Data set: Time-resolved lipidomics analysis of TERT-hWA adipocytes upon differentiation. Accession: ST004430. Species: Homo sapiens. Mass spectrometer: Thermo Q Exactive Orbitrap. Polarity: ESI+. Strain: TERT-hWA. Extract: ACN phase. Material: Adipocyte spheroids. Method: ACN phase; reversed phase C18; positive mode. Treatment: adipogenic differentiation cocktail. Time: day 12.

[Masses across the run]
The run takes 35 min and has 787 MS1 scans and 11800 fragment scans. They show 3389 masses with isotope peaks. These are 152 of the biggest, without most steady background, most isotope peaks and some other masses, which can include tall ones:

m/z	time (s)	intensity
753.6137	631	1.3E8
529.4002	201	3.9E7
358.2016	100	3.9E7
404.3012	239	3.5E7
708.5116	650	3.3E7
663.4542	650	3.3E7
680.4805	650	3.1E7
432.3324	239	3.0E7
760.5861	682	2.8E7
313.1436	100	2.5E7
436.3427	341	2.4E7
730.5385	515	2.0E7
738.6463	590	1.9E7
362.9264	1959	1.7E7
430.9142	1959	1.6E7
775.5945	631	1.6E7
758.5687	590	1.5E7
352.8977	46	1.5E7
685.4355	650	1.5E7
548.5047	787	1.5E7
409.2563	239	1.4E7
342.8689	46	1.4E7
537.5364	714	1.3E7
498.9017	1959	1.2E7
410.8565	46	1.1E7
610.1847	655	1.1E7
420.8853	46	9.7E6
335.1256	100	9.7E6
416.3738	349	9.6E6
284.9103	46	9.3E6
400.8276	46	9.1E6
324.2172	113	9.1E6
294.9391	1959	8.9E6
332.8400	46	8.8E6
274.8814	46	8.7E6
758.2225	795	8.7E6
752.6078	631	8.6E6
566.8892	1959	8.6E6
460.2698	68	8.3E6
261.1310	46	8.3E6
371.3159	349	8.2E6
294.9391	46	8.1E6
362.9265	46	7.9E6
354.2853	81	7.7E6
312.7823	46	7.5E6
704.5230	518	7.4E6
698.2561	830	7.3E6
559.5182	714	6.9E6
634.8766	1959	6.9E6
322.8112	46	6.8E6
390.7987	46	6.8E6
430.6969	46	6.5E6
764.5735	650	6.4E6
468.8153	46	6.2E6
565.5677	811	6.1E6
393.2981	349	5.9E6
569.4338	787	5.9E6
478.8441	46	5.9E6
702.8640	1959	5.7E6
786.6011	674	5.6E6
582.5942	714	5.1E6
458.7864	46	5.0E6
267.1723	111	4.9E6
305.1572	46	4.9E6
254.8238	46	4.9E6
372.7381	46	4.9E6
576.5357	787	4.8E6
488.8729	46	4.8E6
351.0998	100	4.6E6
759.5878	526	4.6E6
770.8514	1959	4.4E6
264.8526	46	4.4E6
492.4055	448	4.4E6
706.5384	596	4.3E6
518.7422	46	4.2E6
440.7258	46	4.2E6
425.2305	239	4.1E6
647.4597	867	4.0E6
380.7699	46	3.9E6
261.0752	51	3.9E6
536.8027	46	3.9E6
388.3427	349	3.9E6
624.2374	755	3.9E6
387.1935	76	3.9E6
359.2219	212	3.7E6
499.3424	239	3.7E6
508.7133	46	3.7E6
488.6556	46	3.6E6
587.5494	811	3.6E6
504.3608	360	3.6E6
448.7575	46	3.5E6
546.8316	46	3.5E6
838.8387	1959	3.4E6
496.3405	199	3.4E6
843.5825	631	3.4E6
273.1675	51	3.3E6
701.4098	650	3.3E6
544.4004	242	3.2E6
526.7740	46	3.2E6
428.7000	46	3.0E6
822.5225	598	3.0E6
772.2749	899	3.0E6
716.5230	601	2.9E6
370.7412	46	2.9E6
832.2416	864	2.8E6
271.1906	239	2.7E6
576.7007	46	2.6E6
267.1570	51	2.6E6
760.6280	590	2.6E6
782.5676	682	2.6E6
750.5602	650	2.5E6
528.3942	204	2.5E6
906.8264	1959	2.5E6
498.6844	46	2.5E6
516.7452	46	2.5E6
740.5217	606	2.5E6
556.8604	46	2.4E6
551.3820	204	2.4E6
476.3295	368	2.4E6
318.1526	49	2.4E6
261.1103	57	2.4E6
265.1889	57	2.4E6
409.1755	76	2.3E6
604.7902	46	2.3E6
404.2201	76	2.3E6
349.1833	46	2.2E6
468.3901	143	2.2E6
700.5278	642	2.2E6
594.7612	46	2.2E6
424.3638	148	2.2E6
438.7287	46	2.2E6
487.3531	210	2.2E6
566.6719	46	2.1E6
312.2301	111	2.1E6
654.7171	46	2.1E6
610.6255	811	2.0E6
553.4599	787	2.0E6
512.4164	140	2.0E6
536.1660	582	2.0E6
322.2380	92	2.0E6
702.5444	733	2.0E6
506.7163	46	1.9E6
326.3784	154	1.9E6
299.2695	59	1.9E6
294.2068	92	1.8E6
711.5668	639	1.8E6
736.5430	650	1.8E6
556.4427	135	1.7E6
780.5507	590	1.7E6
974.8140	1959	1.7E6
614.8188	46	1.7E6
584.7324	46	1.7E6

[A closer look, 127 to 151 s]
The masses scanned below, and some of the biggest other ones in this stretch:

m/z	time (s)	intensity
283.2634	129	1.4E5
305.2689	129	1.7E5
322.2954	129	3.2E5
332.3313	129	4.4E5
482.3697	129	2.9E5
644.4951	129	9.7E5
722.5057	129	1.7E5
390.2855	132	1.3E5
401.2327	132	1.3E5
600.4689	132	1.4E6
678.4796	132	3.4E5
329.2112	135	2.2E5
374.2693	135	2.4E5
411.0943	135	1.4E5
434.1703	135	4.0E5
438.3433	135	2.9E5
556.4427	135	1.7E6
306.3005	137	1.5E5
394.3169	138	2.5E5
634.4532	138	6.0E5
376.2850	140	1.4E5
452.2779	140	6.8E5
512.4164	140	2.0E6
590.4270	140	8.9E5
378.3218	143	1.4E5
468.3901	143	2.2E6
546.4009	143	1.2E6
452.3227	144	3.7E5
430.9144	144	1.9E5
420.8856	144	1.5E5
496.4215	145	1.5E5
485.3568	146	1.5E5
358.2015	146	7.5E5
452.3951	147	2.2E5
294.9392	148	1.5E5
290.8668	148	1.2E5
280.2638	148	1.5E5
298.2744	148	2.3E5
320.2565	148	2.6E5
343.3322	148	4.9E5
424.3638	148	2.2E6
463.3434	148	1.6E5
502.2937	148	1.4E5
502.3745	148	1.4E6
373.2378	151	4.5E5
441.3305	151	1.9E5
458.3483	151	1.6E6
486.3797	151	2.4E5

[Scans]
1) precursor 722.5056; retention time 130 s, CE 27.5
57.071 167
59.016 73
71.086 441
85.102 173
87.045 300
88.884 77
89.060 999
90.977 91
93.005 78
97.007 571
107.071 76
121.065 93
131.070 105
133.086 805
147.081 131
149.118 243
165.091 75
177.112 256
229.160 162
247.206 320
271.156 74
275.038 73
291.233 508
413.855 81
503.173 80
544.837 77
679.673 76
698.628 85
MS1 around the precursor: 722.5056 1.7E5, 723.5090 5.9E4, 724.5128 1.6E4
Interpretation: [M+NH4]+ of C37H68O12; a weak lead is CCCCCCCCCc1ccc(OCCOCCOCCOCCOCCOCCOCCOCCOCCOCCOCCO)cc1 or something close to it. (p = 0.52). Class: Phenol ethers.
Candidates for C37H68O12 [M+NH4]+, with the chance of each:
  CCCCCCCCCc1ccc(OCCOCCOCCOCCOCCOCCOCCOCCOCCOCCOCCO)cc1: 0.37
  CCCCCCC(C)(C)c1ccc(OCCOCCOCCOCCOCCOCCOCCOCCOCCOCCOCCO)cc1: 0.11
  CCC(C)CCC(CC)c1ccc(OCCOCCOCCOCCOCCOCCOCCOCCOCCOCCOCCO)cc1: 0.06
  something else: 0.46
Annotated peaks:
  m/z 291.233 C19H31O2+
  m/z 247.206 C17H27O+
  m/z 229.160 C16H21O+
  m/z 177.112 C8H17O4+
  m/z 165.091 C10H13O2+
  m/z 149.118 C7H17O3+
  m/z 147.081 C10H11O+
  m/z 133.086 C6H13O3+
  m/z 131.070 C6H11O3+
  m/z 121.065 C8H9O+
  m/z 107.071 C4H11O3+
  m/z 89.060 C4H9O2+
  m/z 87.045 C4H7O2+
  m/z 85.102 C6H13+
  m/z 71.086 C5H11+
  m/z 57.071 C4H9+

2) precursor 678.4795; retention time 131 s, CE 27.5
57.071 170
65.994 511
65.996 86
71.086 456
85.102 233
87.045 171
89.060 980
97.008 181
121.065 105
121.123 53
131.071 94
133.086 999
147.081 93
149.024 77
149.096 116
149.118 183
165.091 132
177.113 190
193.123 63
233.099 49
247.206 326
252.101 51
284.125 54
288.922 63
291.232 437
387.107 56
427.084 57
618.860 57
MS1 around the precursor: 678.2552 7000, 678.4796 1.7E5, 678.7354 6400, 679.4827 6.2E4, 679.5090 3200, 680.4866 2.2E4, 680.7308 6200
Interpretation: Ion C35H68NO11+, likely [M+NH4]+ of C35H64O11; structure open. (p = 0.95).
Candidates for C35H64O11 [M+NH4]+, with the chance of each:
  CCCCCCCCCc1ccc(OCCOCCOCCOCCOCCOCCOCCOCCOCCOCCO)cc1: 0.29
  CCCCCCC(C)(C)c1ccc(OCCOCCOCCOCCOCCOCCOCCOCCOCCOCCO)cc1: 0.14
  CC(C)C(C)CC(C)(C)c1ccc(OCCOCCOCCOCCOCCOCCOCCOCCOCCOCCO)cc1: 0.06
  CC(C)CCCCCCc1ccc(OCCOCCOCCOCCOCCOCCOCCOCCOCCOCCO)cc1: 0.03
  something else: 0.48
Annotated peaks:
  m/z 291.232 C19H31O2+
  m/z 247.206 C17H27O+
  m/z 193.123 C12H17O2+
  m/z 177.113 C8H17O4+
  m/z 165.091 C10H13O2+
  m/z 149.118 C7H17O3+
  m/z 149.096 C10H13O+
  m/z 149.024 C8H5O3+
  m/z 147.081 C10H11O+
  m/z 133.086 C6H13O3+
  m/z 131.071 C6H11O3+
  m/z 121.065 C8H9O+
  m/z 89.060 C4H9O2+
  m/z 87.045 C4H7O2+
  m/z 85.102 C6H13+
  m/z 71.086 C5H11+
  m/z 57.071 C4H9+

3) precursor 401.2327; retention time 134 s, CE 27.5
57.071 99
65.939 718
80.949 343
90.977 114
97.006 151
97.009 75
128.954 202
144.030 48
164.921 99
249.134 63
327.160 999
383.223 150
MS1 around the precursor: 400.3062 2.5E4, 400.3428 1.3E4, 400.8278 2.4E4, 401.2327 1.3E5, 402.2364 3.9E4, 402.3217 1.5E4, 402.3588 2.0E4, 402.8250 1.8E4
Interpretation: Ion C24H33O5+, likely [M+H]+ of C24H32O5; structure open. Much of the strong signal is not assigned to this ion.

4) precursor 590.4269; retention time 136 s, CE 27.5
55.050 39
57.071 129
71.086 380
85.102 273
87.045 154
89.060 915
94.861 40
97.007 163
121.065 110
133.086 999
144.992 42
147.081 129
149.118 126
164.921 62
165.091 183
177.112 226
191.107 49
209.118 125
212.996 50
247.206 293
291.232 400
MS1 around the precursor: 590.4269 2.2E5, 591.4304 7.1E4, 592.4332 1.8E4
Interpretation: [M+NH4]+ of C31H56O9; a weak lead is CCCCCCCCCc1ccc(OCCOCCOCCOCCOCCOCCOCCOCCO)cc1 or something close to it. (p = 0.53). Class: Phenol ethers.
Candidates for C31H56O9 [M+NH4]+, with the chance of each:
  CCCCCCCCCc1ccc(OCCOCCOCCOCCOCCOCCOCCOCCO)cc1: 0.42
  CCCCCCC(C)(C)c1ccc(OCCOCCOCCOCCOCCOCCOCCOCCO)cc1: 0.07
  CCC(C)CCC(CC)c1ccc(OCCOCCOCCOCCOCCOCCOCCOCCO)cc1: 0.03
  something else: 0.48
Annotated peaks:
  m/z 291.232 C19H31O2+
  m/z 247.206 C17H27O+
  m/z 209.118 C12H17O3+
  m/z 191.107 C12H15O2+
  m/z 165.091 C10H13O2+
  m/z 149.118 C7H17O3+
  m/z 147.081 C10H11O+
  m/z 121.065 C8H9O+
  m/z 87.045 C4H7O2+
  m/z 85.102 C6H13+
  m/z 71.086 C5H11+
  m/z 57.071 C4H9+

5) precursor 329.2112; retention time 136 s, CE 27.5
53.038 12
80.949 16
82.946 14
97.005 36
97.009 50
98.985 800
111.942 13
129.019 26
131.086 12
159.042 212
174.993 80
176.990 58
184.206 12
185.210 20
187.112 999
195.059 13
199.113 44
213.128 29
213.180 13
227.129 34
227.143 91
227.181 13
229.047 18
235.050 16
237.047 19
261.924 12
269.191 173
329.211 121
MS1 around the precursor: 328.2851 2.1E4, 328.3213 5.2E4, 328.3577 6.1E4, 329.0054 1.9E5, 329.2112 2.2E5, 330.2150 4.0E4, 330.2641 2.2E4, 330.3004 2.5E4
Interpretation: Ion C21H29O3+, likely [M+H]+ of C21H28O3; structure open. (p = 0.74) The spectrum may be mixed.
Candidates for C21H28O3 [M+H]+, with the chance of each:
  methyl 7-oxodehydroabietate, COC(=O)C1(C)CCCC2(C)c3ccc(C(C)C)cc3C(=O)CC12: 0.41
  COC(=O)C1(C)CCCC2(C)c3cc(O)c(C(C)C)cc3C=CC12: 0.06
  C=C(C)c1cc(O)cc2c1CCC1C(C)(C(=O)OC)CCCC21C: 0.06
  something else: 0.47
Annotated peaks:
  m/z 329.211 precursor
  m/z 269.191 C19H25O+ loss of C2H4O2
  m/z 227.143 C16H19O+ loss of C5H10O2
  m/z 199.113 C14H15O+ loss of C7H14O2
  m/z 187.112 C13H15O+ loss of C8H14O2

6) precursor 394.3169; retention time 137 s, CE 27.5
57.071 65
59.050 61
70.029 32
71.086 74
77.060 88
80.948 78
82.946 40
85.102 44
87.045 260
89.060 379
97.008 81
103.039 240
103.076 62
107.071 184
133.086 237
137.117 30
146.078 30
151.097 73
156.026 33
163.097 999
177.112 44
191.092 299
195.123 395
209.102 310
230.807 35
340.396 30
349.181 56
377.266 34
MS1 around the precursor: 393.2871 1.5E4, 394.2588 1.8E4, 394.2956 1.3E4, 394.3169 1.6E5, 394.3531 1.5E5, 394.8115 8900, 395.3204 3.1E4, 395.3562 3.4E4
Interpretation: Ion C20H44NO6+, likely [M+NH4]+ of C20H40O6; structure open. (p = 0.88) The spectrum may be mixed.
Candidates for C20H40O6 [M+NH4]+, with the chance of each:
  2-[2-[2-(2-dodecoxyethoxy)ethoxy]ethoxy]acetic acid, CCCCCCCCCCCCOCCOCCOCCOCC(=O)O: 0.11
  CCCCCCCCCCCCOC(=O)COCCOCCOCCO (in silico): 0.09
  something else: 0.80
Annotated peaks:
  m/z 209.102 C8H17O6+ loss of C12H27N
  m/z 195.123 C8H19O5+ loss of C12H25NO
  m/z 191.092 C8H15O5+
  m/z 177.112 C8H17O4+
  m/z 163.097 C7H15O4+
  m/z 151.097 C6H15O4+
  m/z 133.086 C6H13O3+
  m/z 107.071 C4H11O3+
  m/z 103.076 C5H11O2+
  m/z 103.039 C4H7O3+
  m/z 89.060 C4H9O2+
  m/z 87.045 C4H7O2+
  m/z 85.102 C6H13+
  m/z 77.060 C3H9O2+
  m/z 71.086 C5H11+
  m/z 59.050 C3H7O+
  m/z 57.071 C4H9+

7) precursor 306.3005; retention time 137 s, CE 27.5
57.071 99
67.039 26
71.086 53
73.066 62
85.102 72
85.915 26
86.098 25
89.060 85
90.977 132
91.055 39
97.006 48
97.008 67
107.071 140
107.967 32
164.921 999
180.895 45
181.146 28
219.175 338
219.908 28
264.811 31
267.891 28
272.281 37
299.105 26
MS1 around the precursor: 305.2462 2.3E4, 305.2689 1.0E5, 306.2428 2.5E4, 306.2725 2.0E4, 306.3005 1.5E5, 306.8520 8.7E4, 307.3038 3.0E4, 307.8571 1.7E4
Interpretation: Ion C17H40NO3+, likely [M+NH4]+ of C17H36O3; structure open. Much of the strong signal is not assigned to this ion.

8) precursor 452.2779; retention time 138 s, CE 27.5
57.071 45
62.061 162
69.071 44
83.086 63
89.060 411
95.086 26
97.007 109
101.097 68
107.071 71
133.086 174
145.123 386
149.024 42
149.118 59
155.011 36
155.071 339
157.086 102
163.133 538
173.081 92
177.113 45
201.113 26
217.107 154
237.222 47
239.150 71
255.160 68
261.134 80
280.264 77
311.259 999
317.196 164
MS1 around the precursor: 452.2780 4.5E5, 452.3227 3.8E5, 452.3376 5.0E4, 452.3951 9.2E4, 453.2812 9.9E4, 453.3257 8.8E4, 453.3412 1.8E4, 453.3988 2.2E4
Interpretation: Ion C21H43NO7P+, likely [M+H]+ of C21H42NO7P; structure open. (p = 0.98) Class: Glycerophospholipids. The spectrum may be mixed.
Annotated peaks:
  m/z 311.259 C19H35O3+ loss of C2H8NO4P
  m/z 280.264 C18H34NO+ loss of C3H9O6P
  m/z 255.160 C14H23O4+
  m/z 237.222 C16H29O+
  m/z 177.113 C8H17O4+
  m/z 173.081 C8H13O4+
  m/z 163.133 C8H19O3+
  m/z 157.086 C8H13O3+
  m/z 155.071 C8H11O3+
  m/z 149.118 C7H17O3+
  m/z 149.024 C8H5O3+
  m/z 145.123 C8H17O2+
  m/z 133.086 C6H13O3+
  m/z 107.071 C4H11O3+
  m/z 101.097 C6H13O+
  m/z 89.060 C4H9O2+
  m/z 83.086 C6H11+
  m/z 69.071 C5H9+
  m/z 62.061 C2H8NO+
  m/z 57.071 C4H9+

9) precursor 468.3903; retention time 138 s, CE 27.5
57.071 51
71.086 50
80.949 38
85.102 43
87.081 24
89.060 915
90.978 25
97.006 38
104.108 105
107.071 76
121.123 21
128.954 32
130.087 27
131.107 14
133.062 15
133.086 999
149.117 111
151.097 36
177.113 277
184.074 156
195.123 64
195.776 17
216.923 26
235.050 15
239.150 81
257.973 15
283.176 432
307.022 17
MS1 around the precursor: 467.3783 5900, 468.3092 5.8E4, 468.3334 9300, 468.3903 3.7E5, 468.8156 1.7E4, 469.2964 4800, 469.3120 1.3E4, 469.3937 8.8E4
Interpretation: Ion C24H54NO7+, likely [M+NH4]+ of C24H50O7; structure open. (p = 0.78). Class: Organooxygen compounds.
Candidates for C24H50O7 [M+NH4]+, with the chance of each:
  Hexaethylene glycol monododecyl ether, CCCCCCCCCCCCOCCOCCOCCOCCOCCOCCO: 0.19
  something else: 0.81
Annotated peaks:
  m/z 283.176 C12H27O7+ loss of C12H27N
  m/z 239.150 C10H23O6+
  m/z 195.123 C8H19O5+
  m/z 149.117 C7H17O3+
  m/z 107.071 C4H11O3+
  m/z 85.102 C6H13+
  m/z 71.086 C5H11+
  m/z 57.071 C4H9+

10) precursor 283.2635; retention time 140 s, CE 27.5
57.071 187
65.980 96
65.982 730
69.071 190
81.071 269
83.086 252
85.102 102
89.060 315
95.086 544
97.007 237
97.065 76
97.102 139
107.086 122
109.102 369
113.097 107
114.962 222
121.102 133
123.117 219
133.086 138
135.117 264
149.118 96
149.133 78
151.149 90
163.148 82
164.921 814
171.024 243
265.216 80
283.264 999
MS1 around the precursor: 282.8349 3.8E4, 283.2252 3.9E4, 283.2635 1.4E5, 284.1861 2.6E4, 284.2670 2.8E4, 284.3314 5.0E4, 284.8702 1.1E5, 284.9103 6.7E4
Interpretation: Ion C18H35O2+, likely [M+H]+ of C18H34O2; structure open. (p = 0.88) The spectrum may be mixed.
Annotated peaks:
  m/z 283.264 precursor
  m/z 151.149 C11H19+ loss of C7H16O2
  m/z 149.133 C11H17+
  m/z 135.117 C10H15+
  m/z 123.117 C9H15+ loss of C9H20O2
  m/z 121.102 C9H13+
  m/z 113.097 C7H13O+ loss of C11H22O
  m/z 109.102 C8H13+ loss of C10H22O2
  m/z 107.086 C8H11+
  m/z 97.102 C7H13+ loss of C11H22O2
  m/z 97.065 C6H9O+ loss of C12H26O
  m/z 95.086 C7H11+ loss of C11H24O2
  m/z 85.102 C6H13+ loss of C12H22O2
  m/z 83.086 C6H11+
  m/z 81.071 C6H9+
  m/z 69.071 C5H9+
  m/z 57.071 C4H9+

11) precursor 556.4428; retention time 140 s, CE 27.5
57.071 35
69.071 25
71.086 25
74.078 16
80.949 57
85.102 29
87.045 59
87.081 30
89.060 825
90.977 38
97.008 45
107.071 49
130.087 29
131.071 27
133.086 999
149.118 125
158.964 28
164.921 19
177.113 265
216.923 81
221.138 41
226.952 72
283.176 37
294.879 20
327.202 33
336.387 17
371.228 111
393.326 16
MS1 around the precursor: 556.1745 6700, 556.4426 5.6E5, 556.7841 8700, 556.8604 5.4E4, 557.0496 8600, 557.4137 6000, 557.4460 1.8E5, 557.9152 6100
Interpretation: [M+NH4]+ of C28H58O9; a weak lead is Octaethylene glycol monododecyl ether, CCCCCCCCCCCCOCCOCCOCCOCCOCCOCCOCCOCCO or something close to it. (p = 0.69). Class: Organooxygen compounds.
Annotated peaks:
  m/z 371.228 C16H35O9+ loss of C12H27N
  m/z 221.138 C10H21O5+
  m/z 177.113 C8H17O4+
  m/z 149.118 C7H17O3+
  m/z 133.086 C6H13O3+
  m/z 107.071 C4H11O3+
  m/z 89.060 C4H9O2+
  m/z 87.045 C4H7O2+

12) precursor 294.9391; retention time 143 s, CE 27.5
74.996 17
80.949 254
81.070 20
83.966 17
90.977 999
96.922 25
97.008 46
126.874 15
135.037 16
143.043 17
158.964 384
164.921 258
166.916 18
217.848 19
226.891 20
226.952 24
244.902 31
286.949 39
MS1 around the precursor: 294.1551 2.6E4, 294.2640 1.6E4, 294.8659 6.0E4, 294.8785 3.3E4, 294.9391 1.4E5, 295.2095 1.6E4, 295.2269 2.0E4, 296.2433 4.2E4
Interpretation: Likely salt cluster ion. (p = 0.80) The spectrum may be mixed.

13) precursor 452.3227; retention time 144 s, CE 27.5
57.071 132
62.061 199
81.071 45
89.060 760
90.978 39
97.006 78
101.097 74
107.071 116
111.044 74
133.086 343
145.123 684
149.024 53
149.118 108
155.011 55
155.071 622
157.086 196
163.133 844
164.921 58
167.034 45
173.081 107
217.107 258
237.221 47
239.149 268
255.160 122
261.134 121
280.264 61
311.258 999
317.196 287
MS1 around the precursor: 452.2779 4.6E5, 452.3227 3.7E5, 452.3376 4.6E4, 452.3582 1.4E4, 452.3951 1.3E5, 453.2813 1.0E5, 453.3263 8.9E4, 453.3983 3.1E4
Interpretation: Tentatively Bis[2-(2-butoxyethoxy)ethyl] hexandioate, CCCCOCCOCCOC(=O)CCCCC(=O)OCCOCCOCCCC (C22H42O8, [M+NH4]+). (p = 0.69) The spectrum may be mixed.
Candidates for C22H42O8 [M+NH4]+, with the chance of each:
  Bis[2-(2-butoxyethoxy)ethyl] hexandioate, CCCCOCCOCCOC(=O)CCCCC(=O)OCCOCCOCCCC: 0.69
  something else: 0.31
Annotated peaks:
  m/z 311.258 C19H35O3+
  m/z 239.149 C10H23O6+
  m/z 237.221 C16H29O+
  m/z 217.107 C10H17O5+
  m/z 173.081 C8H13O4+
  m/z 167.034 C8H7O4+
  m/z 163.133 C8H19O3+
  m/z 157.086 C8H13O3+
  m/z 155.071 C8H11O3+
  m/z 149.118 C7H17O3+
  m/z 149.024 C8H5O3+
  m/z 145.123 C8H17O2+
  m/z 133.086 C6H13O3+
  m/z 111.044 C6H7O2+
  m/z 107.071 C4H11O3+
  m/z 101.097 C6H13O+
  m/z 89.060 C4H9O2+
  m/z 81.071 C6H9+
  m/z 57.071 C4H9+

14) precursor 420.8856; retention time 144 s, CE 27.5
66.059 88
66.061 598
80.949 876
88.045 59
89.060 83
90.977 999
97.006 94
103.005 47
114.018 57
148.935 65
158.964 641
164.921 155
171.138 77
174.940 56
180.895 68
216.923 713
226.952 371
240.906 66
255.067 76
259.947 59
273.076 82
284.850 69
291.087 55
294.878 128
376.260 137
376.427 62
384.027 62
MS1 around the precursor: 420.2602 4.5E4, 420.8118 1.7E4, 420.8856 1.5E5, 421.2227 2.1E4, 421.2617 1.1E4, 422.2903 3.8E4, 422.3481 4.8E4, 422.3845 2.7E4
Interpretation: Likely inorganic or metal-containing ion. (p = 0.80)

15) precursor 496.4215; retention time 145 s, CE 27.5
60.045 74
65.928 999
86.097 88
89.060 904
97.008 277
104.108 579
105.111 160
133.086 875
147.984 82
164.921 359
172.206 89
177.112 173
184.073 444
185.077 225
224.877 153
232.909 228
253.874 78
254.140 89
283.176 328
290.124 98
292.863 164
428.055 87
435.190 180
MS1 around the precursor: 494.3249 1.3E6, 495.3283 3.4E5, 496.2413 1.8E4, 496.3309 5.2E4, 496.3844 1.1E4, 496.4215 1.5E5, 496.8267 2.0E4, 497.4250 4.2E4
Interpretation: Small ions: 172.206 C11H26N+, 133.086 C6H13O3+, 104.108 C5H14NO+, 89.060 C4H9O2+, 86.097 C5H12N+, 60.045 C2H6NO+. Often a marker: 133.086 (polyethylene glycol unit), 104.108 (choline), 89.060 (polyethylene glycol unit); isomers are possible.

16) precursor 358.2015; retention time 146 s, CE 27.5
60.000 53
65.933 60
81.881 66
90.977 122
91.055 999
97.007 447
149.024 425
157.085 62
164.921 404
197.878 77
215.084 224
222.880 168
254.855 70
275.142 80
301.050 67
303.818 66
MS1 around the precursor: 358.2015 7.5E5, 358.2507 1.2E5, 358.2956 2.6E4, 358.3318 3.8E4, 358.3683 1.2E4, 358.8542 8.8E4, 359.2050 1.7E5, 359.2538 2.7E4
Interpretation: Ion C21H28NO4+, likely [M+NH4]+ of C21H24O4; structure open. This scan alone may not settle the call. (p = 0.92).
Candidates for C21H24O4 [M+NH4]+, with the chance of each:
  1-O-butyl 2-O-(1-phenylpropyl) benzene-1,2-dicarboxylate, CCCCOC(=O)c1ccccc1C(=O)OC(CC)c1ccccc1: 0.10
  1-O-butyl 2-O-(3-phenylpropyl) benzene-1,2-dicarboxylate, CCCCOC(=O)c1ccccc1C(=O)OCCCc1ccccc1: 0.05
  1-O-butyl 3-O-(3-phenylpropyl) benzene-1,3-dicarboxylate, CCCCOC(=O)c1cccc(C(=O)OCCCc2ccccc2)c1: 0.03
  something else: 0.82
Annotated peaks:
  m/z 149.024 C8H5O3+
  m/z 91.055 C7H7+

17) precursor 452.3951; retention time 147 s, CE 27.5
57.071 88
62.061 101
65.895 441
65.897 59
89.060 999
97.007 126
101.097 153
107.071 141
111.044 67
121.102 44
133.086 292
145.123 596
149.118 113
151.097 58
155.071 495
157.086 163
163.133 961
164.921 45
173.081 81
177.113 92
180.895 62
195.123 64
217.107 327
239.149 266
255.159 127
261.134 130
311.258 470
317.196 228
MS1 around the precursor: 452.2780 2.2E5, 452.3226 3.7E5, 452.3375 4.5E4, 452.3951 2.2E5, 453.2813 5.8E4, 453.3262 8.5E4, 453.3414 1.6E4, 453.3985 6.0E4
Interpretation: Ion C24H54NO6+, likely [M+NH4]+ of C24H50O6; structure open. This scan alone may not settle the call. (p = 0.75) The spectrum may be mixed.
Candidates for C24H50O6 [M+NH4]+, with the chance of each:
  CCCCCCCCCCCCCCOCCOCCOCCOCCOCCO: 0.21
  CCCCCCCCCCOCCOCCOCCOCCOCCOCCCC: 0.06
  something else: 0.73
Annotated peaks:
  m/z 239.149 C10H23O6+
  m/z 195.123 C8H19O5+
  m/z 173.081 C8H13O4+
  m/z 163.133 C8H19O3+
  m/z 157.086 C8H13O3+
  m/z 155.071 C8H11O3+
  m/z 151.097 C6H15O4+
  m/z 149.118 C7H17O3+
  m/z 145.123 C8H17O2+
  m/z 121.102 C9H13+
  m/z 111.044 C6H7O2+
  m/z 107.071 C4H11O3+
  m/z 101.097 C6H13O+
  m/z 57.071 C4H9+

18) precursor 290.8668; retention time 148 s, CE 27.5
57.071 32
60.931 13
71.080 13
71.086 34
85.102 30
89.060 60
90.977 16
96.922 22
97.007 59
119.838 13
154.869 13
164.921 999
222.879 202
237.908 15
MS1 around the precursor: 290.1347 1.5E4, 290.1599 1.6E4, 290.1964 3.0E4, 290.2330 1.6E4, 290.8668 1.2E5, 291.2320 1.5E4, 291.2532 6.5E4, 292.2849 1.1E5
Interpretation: Likely inorganic or metal-containing ion. (p = 0.80)

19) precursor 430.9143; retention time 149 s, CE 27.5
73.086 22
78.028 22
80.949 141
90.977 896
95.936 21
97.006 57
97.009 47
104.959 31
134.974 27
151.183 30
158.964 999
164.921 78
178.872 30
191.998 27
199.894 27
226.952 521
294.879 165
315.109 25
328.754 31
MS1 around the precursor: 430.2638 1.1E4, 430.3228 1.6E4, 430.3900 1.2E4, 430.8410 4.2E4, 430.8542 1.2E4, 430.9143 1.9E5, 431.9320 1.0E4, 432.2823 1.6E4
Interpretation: Likely salt cluster ion. (p = 0.84)

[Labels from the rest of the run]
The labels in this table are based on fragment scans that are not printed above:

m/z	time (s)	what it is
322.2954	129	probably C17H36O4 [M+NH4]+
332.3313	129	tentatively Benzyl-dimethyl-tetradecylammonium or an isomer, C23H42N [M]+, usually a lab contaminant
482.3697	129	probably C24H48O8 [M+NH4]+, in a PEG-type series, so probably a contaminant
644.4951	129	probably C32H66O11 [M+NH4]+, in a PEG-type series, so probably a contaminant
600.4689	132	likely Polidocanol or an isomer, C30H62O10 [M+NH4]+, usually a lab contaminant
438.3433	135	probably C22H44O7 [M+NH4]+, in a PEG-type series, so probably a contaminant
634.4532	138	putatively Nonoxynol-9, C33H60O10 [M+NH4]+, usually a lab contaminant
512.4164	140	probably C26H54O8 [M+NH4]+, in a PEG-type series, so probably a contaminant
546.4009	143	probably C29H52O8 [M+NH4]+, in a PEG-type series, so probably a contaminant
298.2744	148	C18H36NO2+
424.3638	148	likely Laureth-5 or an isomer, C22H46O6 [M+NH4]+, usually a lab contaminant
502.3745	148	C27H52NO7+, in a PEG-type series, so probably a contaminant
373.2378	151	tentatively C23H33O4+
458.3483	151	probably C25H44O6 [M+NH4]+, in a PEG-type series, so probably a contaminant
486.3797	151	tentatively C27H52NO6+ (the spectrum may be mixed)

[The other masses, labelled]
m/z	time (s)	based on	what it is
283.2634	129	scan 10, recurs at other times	probably C18H34O2 [M+H]+ (the spectrum may be mixed) (perhaps background, or a peak's tail)
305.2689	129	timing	probably [M+H]+ of the molecule that gives 322.2954 (C17H36O4)
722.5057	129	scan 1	tentatively CCCCCCCCCc1ccc(OCCOCCOCCOCCOCCOCCOCCOCCOCCOCCOCCO)cc1 or an isomer, C37H68O12 [M+NH4]+, usually a lab contaminant
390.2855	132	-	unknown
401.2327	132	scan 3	probably C24H32O5 [M+H]+ (the spectrum may be mixed)
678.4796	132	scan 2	probably C35H64O11 [M+NH4]+, in a PEG-type series, so probably a contaminant
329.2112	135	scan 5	probably C21H28O3 [M+H]+ (the spectrum may be mixed)
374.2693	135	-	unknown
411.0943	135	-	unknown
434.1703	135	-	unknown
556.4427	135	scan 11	tentatively Octaethylene glycol monododecyl ether or an isomer, C28H58O9 [M+NH4]+, usually a lab contaminant
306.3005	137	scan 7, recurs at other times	probably C17H36O3 [M+NH4]+ (the spectrum may be mixed) (perhaps background, or a peak's tail)
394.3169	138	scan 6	probably C20H40O6 [M+NH4]+ (the spectrum may be mixed), in a PEG-type series, so probably a contaminant
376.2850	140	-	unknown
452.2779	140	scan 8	probably C21H42NO7P [M+H]+ (the spectrum may be mixed)
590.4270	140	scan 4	tentatively CCCCCCCCCc1ccc(OCCOCCOCCOCCOCCOCCOCCOCCO)cc1 or an isomer, C31H56O9 [M+NH4]+, usually a lab contaminant
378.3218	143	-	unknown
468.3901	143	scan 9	probably C24H50O7 [M+NH4]+, in a PEG-type series, so probably a contaminant
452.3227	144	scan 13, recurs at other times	tentatively Bis[2-(2-butoxyethoxy)ethyl] hexandioate, C22H42O8 [M+NH4]+ (the spectrum may be mixed), usually a lab contaminant (perhaps background, or a peak's tail)
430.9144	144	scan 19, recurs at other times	probably a salt cluster ion (perhaps background, or a peak's tail)
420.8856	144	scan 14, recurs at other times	probably an inorganic or metal-containing ion (perhaps background, or a peak's tail)
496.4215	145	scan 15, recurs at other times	unknown (perhaps background, or a peak's tail)
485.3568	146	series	likely a PEG-type polymer or detergent, one of a series 44.026 Da apart in neutral mass
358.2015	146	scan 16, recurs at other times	probably C21H24O4 [M+NH4]+ (perhaps background, or a peak's tail)
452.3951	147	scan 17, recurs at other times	probably C24H50O6 [M+NH4]+ (the spectrum may be mixed) (perhaps background, or a peak's tail)
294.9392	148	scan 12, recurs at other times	probably a salt cluster ion (perhaps background, or a peak's tail)
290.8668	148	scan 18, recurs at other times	probably an inorganic or metal-containing ion (perhaps background, or a peak's tail)
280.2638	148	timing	probably [M+H-H2O]+ of the molecule that gives 298.2744 (C18H35NO2)
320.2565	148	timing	probably [M+Na]+ of the molecule that gives 298.2744 (C18H35NO2)
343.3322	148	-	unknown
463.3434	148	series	likely a PEG-type polymer or detergent, one of a series 44.026 Da apart in neutral mass
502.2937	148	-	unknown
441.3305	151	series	likely a PEG-type polymer or detergent, one of a series 44.026 Da apart in neutral mass

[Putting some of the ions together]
- At 129 s, 2 masses probably come from one molecule, C17H36O4: 322.2954 [M+NH4]+ and 305.2689 [M+H]+.
- At 148 s, 3 masses probably come from one molecule, C18H35NO2: 298.2744 [M+H]+, 320.2565 [M+Na]+ and 280.2638 [M+H-H2O]+.